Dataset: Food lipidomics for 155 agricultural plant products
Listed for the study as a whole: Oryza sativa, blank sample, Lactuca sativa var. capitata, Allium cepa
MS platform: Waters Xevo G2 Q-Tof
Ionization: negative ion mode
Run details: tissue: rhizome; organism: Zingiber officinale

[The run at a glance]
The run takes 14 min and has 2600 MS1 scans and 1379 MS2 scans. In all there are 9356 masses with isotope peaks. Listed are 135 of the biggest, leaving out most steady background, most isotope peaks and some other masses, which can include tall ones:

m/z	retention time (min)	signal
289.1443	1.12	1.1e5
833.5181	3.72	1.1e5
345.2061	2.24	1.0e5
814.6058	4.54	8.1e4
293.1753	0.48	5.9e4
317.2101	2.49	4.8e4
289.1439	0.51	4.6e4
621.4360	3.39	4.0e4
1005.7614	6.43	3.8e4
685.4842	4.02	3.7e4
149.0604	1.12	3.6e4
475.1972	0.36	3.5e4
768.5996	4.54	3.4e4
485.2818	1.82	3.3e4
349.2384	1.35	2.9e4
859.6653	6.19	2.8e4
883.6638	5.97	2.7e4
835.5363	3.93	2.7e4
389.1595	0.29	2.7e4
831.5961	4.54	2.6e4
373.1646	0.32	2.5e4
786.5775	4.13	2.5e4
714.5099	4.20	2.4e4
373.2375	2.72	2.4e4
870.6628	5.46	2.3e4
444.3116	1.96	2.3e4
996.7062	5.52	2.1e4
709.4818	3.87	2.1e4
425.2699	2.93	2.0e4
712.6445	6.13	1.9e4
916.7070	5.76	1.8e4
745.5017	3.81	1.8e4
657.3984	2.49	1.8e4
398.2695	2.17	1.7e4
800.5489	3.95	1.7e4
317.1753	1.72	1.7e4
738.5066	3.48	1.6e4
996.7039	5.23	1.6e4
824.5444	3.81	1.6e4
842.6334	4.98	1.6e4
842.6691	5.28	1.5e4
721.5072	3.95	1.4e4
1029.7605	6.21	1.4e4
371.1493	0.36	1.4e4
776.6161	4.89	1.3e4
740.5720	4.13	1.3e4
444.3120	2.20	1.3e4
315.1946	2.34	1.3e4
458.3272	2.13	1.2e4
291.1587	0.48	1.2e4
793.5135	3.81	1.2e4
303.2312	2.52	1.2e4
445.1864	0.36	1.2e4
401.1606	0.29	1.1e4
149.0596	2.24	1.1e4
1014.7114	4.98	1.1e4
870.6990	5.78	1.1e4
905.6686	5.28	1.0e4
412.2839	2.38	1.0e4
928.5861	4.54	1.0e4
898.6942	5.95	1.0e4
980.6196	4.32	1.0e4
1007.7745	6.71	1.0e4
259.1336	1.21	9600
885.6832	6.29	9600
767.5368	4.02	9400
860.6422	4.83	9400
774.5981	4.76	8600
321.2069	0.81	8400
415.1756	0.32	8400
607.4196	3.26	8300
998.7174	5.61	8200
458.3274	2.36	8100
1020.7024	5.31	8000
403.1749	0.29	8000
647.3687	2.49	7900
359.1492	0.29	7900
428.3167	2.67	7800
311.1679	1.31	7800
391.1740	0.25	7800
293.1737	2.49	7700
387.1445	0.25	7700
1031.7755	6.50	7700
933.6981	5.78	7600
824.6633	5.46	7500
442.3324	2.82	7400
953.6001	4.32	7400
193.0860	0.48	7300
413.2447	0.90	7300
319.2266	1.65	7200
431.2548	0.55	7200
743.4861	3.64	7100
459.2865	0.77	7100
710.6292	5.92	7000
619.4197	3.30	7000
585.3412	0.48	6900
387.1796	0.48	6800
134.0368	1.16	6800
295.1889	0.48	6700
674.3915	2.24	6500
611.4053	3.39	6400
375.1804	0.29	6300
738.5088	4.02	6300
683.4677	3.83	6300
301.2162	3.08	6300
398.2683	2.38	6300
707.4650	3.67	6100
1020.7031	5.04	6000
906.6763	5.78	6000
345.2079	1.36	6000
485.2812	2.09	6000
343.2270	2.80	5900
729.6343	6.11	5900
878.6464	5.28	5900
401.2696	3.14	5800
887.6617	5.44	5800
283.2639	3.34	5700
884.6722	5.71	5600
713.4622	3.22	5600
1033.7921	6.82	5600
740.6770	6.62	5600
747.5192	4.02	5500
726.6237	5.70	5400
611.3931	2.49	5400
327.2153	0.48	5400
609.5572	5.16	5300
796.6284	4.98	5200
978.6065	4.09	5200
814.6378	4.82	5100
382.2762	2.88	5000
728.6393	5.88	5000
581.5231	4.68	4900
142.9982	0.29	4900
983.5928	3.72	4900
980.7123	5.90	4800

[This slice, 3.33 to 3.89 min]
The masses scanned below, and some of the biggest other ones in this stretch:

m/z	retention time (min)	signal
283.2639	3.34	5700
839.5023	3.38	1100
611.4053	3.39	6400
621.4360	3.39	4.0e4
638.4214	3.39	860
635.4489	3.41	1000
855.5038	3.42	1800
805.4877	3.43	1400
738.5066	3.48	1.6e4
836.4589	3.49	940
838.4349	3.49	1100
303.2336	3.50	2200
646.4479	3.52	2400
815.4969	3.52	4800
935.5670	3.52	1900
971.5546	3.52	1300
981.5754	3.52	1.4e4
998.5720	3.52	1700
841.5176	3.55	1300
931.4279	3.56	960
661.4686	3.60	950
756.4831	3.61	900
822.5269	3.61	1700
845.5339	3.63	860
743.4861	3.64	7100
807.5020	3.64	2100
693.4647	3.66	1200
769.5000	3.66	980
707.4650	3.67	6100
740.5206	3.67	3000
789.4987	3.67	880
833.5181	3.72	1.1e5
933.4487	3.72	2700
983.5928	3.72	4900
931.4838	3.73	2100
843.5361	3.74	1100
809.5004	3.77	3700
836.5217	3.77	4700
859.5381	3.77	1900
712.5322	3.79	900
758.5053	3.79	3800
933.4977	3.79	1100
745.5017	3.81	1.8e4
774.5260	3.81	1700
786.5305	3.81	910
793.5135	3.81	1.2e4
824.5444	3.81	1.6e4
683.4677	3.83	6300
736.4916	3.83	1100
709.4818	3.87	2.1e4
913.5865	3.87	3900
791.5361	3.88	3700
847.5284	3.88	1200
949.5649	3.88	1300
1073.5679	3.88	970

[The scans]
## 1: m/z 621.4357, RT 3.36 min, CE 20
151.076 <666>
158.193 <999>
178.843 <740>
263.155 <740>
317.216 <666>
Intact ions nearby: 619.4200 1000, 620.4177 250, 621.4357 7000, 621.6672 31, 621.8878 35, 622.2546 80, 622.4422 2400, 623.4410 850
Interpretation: Best ion formula, uncertain: C36H61O8-. This scan alone may not settle the call. Much of the strong signal is not assigned to this ion.

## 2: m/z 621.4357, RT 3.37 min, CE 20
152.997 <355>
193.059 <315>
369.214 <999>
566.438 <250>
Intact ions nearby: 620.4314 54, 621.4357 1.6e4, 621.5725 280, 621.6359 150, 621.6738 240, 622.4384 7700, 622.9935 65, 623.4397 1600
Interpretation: Best ion formula, uncertain: C36H61O8-. This scan alone may not settle the call. Much of the strong signal is not assigned to this ion.

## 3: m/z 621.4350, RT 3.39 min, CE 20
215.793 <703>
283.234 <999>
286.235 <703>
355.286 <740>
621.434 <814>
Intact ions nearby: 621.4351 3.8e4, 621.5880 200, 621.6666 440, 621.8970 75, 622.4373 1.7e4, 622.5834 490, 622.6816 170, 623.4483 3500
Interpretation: Best ion formula, uncertain: C36H61O8-. This scan alone may not settle the call. Much of the strong signal is not assigned to this ion.

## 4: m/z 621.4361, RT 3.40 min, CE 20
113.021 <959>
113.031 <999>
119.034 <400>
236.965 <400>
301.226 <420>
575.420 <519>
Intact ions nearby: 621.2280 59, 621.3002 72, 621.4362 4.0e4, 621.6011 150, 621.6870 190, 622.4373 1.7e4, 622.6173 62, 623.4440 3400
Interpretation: Composition C36H61O8-; not identified further. This scan alone may not settle the call. Much of the strong signal is not assigned to this ion.

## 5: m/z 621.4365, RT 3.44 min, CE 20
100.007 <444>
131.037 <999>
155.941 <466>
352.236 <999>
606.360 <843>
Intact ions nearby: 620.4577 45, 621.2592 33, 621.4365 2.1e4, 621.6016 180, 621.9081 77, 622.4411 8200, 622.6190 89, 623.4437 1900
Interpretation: Best ion formula, uncertain: C36H61O8-. Much of the strong signal is not assigned to this ion.

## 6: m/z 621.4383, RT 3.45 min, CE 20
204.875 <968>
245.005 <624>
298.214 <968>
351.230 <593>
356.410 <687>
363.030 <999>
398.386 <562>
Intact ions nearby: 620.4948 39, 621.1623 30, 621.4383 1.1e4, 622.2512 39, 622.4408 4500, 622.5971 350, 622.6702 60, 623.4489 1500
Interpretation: Best ion formula, uncertain: C36H61O8-. This scan alone may not settle the call. Much of the strong signal is not assigned to this ion.

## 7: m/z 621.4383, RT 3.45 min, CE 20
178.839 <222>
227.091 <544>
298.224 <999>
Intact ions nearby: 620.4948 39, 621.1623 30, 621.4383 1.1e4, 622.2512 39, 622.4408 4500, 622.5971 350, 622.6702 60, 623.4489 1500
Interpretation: Best ion formula, uncertain: C36H61O8-. This scan alone may not settle the call. Much of the strong signal is not assigned to this ion.

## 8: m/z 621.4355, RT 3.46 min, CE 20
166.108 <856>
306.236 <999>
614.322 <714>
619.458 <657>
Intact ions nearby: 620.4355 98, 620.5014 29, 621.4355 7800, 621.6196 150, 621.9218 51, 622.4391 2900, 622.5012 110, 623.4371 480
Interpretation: Best ion formula, uncertain: C36H61O8-. This scan alone may not settle the call. Much of the strong signal is not assigned to this ion.

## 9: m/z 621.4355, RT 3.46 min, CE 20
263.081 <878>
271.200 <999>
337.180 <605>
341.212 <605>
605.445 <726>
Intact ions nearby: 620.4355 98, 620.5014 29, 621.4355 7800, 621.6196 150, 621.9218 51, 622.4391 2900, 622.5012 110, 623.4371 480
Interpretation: Best ion formula, uncertain: C36H61O8-. This scan alone may not settle the call.

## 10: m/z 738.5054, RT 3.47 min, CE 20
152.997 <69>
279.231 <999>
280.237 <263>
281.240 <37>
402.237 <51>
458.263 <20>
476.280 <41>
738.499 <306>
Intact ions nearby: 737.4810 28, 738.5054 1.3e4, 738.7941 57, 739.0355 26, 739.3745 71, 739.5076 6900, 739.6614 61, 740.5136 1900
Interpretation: C41H73NO8P-; most likely C41H74NO8P as [M-H]-. No structure assigned. Estimated probability 0.99. Class: Glycerophospholipids.

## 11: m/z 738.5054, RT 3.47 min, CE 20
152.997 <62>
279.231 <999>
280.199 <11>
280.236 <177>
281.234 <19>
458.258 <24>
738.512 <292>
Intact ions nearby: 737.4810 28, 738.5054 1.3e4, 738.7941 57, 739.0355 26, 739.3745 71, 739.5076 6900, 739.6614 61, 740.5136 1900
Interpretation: C41H73NO8P-; most likely C41H74NO8P as [M-H]-. No structure assigned. Estimated probability 0.99. Class: Glycerophospholipids.

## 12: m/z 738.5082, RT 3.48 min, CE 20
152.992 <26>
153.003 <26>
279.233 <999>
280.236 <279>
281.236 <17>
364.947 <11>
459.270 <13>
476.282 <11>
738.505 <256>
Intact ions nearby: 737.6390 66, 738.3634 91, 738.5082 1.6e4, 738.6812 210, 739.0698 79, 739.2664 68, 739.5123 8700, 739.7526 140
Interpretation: C41H73NO8P-; most likely C41H74NO8P as [M-H]-. No structure assigned. Estimated probability 0.99. Class: Glycerophospholipids.

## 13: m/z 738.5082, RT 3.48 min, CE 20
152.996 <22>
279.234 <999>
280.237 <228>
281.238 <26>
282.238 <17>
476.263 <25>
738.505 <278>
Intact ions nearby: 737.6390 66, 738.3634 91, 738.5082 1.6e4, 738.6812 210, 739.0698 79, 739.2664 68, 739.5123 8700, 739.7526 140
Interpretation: C41H73NO8P-; most likely C41H74NO8P as [M-H]-. No structure assigned. Estimated probability 1.00. Class: Glycerophospholipids.

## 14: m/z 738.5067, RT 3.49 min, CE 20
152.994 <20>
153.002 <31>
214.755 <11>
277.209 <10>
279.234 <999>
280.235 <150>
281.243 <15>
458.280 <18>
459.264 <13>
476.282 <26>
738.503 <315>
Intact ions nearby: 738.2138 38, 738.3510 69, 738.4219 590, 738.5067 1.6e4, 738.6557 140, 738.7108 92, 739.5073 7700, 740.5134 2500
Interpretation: C41H73NO8P-; most likely C41H74NO8P as [M-H]-. No structure assigned. Estimated probability 0.99. Class: Glycerophospholipids.

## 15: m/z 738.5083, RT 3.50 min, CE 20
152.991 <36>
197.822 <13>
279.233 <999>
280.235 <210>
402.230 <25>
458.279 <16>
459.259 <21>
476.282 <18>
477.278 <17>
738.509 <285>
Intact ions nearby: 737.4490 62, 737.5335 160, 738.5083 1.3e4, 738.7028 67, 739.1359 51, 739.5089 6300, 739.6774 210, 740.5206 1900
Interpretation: C41H73NO8P-; most likely C41H74NO8P as [M-H]-. No structure assigned. Estimated probability 0.99. Class: Glycerophospholipids.

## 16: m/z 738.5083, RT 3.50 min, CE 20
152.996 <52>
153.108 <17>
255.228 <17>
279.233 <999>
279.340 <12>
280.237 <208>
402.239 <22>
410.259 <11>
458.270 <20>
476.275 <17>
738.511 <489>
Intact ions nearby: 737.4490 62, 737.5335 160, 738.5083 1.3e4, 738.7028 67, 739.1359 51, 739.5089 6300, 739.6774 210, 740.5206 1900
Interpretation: Fragment formulas: 279.233 C18H31O2-, 152.996 C3H6O5P-. C41H73NO8P-; most likely C41H74NO8P as [M-H]-. No structure assigned. Estimated probability 0.99. Class: Glycerophospholipids.

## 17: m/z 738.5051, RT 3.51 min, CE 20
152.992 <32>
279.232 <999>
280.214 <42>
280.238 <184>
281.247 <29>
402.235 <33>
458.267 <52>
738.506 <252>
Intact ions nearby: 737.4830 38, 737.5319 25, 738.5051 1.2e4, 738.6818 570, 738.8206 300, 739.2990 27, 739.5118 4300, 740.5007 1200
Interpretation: Fragments: 458.267 C23H41NO6P-, 280.214 C13H30NO5-, 279.232 C18H31O2-. C41H73NO8P-; most likely C41H74NO8P as [M-H]-. No structure assigned. Estimated probability 0.99. Class: Glycerophospholipids.

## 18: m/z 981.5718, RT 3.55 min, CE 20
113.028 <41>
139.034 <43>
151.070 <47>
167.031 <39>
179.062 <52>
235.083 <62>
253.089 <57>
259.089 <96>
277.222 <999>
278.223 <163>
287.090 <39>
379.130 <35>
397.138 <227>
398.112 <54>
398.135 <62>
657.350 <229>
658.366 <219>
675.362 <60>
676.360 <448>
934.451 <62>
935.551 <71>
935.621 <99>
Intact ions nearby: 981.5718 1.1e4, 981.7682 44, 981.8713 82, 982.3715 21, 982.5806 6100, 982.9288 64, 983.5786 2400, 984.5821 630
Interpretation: Fragment formulas: 253.089 C16H13O3-, 235.083 C9H15O7-. Best ion formula, uncertain: C52H86O15P-.

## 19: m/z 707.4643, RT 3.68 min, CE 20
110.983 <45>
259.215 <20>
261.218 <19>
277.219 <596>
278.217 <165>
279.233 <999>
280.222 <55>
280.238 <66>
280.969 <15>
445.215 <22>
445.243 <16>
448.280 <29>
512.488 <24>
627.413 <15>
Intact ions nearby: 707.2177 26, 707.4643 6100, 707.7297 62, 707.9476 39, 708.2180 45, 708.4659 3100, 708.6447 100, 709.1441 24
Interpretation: Assigned ions: 279.233 C18H31O2-, 277.219 C18H29O2-. C40H68O8P-; most likely C40H69O8P as [M-H]-. No structure assigned. Estimated probability 0.99. Class: Glycerophospholipids.
Candidates for C40H69O8P [M-H]-, with the chance of each: CCCCCC=CCC=CCC=CCCCCC(=O)OCC(COP(=O)(O)OC)OC(=O)CCCCCCCC=CCC=CCCCCC (in silico) (0.16); something else (0.84)

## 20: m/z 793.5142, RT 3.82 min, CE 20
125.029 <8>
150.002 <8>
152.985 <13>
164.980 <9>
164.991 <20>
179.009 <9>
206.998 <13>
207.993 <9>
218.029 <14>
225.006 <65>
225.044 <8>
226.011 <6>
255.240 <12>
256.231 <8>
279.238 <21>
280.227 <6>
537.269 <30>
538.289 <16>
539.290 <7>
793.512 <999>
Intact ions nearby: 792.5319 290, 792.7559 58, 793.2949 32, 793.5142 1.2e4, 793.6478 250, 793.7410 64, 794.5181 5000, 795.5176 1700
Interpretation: Fragment formulas: 537.269 C25H45O10S-, 225.044 C7H13O6S-, 152.985 C3H5O5S-, 125.029 C3H9O3S-. SQDG 32:0, C41H78O12S, [M-H]-; sulfoquinovosyldiacylglycerol by its class-specific fragments.

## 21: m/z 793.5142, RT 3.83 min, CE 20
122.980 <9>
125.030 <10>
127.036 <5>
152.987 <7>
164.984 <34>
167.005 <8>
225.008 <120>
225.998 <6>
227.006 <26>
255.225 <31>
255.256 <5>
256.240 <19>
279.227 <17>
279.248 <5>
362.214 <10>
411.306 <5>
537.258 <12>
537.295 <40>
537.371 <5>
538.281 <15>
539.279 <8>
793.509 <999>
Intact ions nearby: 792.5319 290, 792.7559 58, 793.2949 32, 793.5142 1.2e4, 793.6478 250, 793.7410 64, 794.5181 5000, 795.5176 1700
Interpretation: Peaks explained: 537.295 C25H45O12-, 225.008 C6H9O7S-. sulfoquinovosyldiacylglycerol; SQDG 32:0; C41H78O12S; [M-H]-.

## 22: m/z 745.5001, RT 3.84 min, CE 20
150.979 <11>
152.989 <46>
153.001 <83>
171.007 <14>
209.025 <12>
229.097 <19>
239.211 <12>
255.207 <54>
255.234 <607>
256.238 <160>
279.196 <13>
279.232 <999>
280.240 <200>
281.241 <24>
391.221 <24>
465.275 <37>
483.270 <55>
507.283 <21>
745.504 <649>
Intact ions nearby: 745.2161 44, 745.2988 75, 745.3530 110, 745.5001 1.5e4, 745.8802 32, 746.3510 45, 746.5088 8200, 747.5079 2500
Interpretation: Peaks explained: 483.270 C22H44O9P-, 279.232 C18H31O2-, 255.234 C16H31O2-. C40H74O10P-; most likely C40H75O10P as [M-H]-. No structure assigned. Estimated probability 0.98. Class: Glycerophospholipids.

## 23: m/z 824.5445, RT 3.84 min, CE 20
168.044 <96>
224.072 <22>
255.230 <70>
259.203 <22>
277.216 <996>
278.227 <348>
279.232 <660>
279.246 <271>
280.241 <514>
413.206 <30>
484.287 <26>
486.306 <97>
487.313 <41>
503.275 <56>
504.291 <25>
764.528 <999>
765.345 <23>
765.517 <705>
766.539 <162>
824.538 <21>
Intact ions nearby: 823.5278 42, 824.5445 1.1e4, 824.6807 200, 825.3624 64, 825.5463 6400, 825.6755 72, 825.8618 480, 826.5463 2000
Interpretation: Assigned product ions: 279.232 C18H31O2-, 277.216 C18H29O2-. The fragments point to phosphatidylcholine: PC 18:2_18:3, C44H78NO8P, [M+HCOO]-. Double-bond positions are not determined.

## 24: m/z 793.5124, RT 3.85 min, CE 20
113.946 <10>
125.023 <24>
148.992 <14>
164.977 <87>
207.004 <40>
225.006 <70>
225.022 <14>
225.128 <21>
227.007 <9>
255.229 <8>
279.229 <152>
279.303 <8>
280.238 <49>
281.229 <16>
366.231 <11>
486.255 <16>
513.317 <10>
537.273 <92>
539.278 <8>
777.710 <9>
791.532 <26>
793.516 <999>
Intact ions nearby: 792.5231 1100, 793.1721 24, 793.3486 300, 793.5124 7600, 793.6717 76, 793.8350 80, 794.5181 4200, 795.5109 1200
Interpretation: Assigned product ions: 537.273 C25H45O10S-, 225.128 C16H17O-, 125.023 C6H5O3-. Fragments are those of a sulfoquinovosyldiacylglycerol. Mass fits SQDG 32:0, C41H78O12S, as [M-H]-.

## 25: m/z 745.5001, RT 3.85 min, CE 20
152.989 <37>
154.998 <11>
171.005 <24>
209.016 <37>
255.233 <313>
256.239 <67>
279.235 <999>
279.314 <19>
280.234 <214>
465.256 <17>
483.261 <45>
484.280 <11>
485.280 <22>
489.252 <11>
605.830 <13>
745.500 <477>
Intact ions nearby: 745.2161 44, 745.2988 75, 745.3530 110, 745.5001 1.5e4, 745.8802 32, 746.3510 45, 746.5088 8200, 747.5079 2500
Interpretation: Peaks explained: 279.235 C18H31O2-, 255.233 C16H31O2-. C40H74O10P-; most likely C40H75O10P as [M-H]-. No structure assigned. Estimated probability 0.96. Class: Glycerophospholipids.

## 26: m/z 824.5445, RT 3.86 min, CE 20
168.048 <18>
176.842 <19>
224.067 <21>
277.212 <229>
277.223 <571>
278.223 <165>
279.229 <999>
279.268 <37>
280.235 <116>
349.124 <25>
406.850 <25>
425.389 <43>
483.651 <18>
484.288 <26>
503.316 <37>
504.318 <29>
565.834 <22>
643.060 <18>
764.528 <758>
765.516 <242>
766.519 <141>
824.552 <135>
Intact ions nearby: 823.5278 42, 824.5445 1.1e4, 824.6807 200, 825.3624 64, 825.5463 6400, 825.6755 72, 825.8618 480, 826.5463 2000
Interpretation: Composition C45H79NO10P-; not identified further.

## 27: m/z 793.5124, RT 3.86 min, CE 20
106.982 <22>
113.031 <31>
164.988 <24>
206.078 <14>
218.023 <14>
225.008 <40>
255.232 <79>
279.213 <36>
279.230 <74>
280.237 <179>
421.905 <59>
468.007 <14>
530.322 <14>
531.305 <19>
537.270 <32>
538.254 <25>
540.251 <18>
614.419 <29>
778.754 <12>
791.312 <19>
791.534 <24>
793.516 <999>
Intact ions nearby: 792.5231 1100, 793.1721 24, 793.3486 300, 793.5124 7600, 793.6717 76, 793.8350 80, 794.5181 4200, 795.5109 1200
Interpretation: Fragments: 279.230 C18H31O2-, 255.232 C16H31O2-. sulfoquinovosyldiacylglycerol; SQDG 32:0; C41H78O12S; [M-H]-.

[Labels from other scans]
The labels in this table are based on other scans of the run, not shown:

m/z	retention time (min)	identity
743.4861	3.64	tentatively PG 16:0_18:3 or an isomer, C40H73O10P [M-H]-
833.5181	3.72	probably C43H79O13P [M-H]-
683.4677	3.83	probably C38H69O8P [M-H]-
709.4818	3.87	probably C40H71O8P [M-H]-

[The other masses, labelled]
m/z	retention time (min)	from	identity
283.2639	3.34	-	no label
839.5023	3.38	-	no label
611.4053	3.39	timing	probably [M+Cl]- of the molecule that gives 621.4360 (tentatively C35H60O6)
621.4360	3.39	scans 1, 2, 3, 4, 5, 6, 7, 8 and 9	tentatively C36H61O8- (the spectrum may be mixed), which with 611.4053 and 638.4214 fits [M+HCOO]- of C35H60O6
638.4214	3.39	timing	probably [M+NO3]- of the molecule that gives 621.4360 (tentatively C35H60O6)
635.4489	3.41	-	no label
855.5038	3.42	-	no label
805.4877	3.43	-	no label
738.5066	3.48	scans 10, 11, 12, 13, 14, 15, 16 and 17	probably C41H74NO8P [M-H]-
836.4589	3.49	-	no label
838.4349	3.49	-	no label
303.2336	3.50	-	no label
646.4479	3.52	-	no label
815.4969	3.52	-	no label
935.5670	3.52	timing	probably [M-H]- of the molecule that gives 981.5754 (tentatively C51H85O13P)
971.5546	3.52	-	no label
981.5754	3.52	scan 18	tentatively C52H86O15P-, which with 935.5670 and 998.5720 fits [M+HCOO]- of C51H85O13P
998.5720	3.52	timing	probably [M+NO3]- of the molecule that gives 981.5754 (tentatively C51H85O13P)
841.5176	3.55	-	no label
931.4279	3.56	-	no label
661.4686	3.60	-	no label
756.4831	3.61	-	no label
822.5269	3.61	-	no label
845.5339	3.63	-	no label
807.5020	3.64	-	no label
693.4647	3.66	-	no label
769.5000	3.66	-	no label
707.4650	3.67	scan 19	probably C40H69O8P [M-H]-
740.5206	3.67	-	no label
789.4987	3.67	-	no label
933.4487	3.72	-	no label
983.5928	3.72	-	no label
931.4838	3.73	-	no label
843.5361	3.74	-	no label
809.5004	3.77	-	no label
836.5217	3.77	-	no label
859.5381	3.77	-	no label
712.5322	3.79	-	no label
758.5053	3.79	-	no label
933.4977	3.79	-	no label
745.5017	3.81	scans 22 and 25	probably C40H75O10P [M-H]-
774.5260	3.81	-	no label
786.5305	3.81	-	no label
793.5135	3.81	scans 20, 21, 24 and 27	SQDG 32:0, C41H78O12S [M-H]-
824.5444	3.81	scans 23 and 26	PC 18:2_18:3, C44H78NO8P [M+HCOO]-
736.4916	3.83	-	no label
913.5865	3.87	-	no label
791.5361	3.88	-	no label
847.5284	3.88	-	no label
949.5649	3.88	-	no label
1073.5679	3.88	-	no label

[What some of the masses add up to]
- At 3.39 min, 3 masses probably come from one molecule, C35H60O6: 621.4360 [M+HCOO]-, 611.4053 [M+Cl]- and 638.4214 [M+NO3]-.
- At 3.52 min, 3 masses probably come from one molecule, C51H85O13P: 981.5754 [M+HCOO]-, 935.5670 [M-H]- and 998.5720 [M+NO3]-.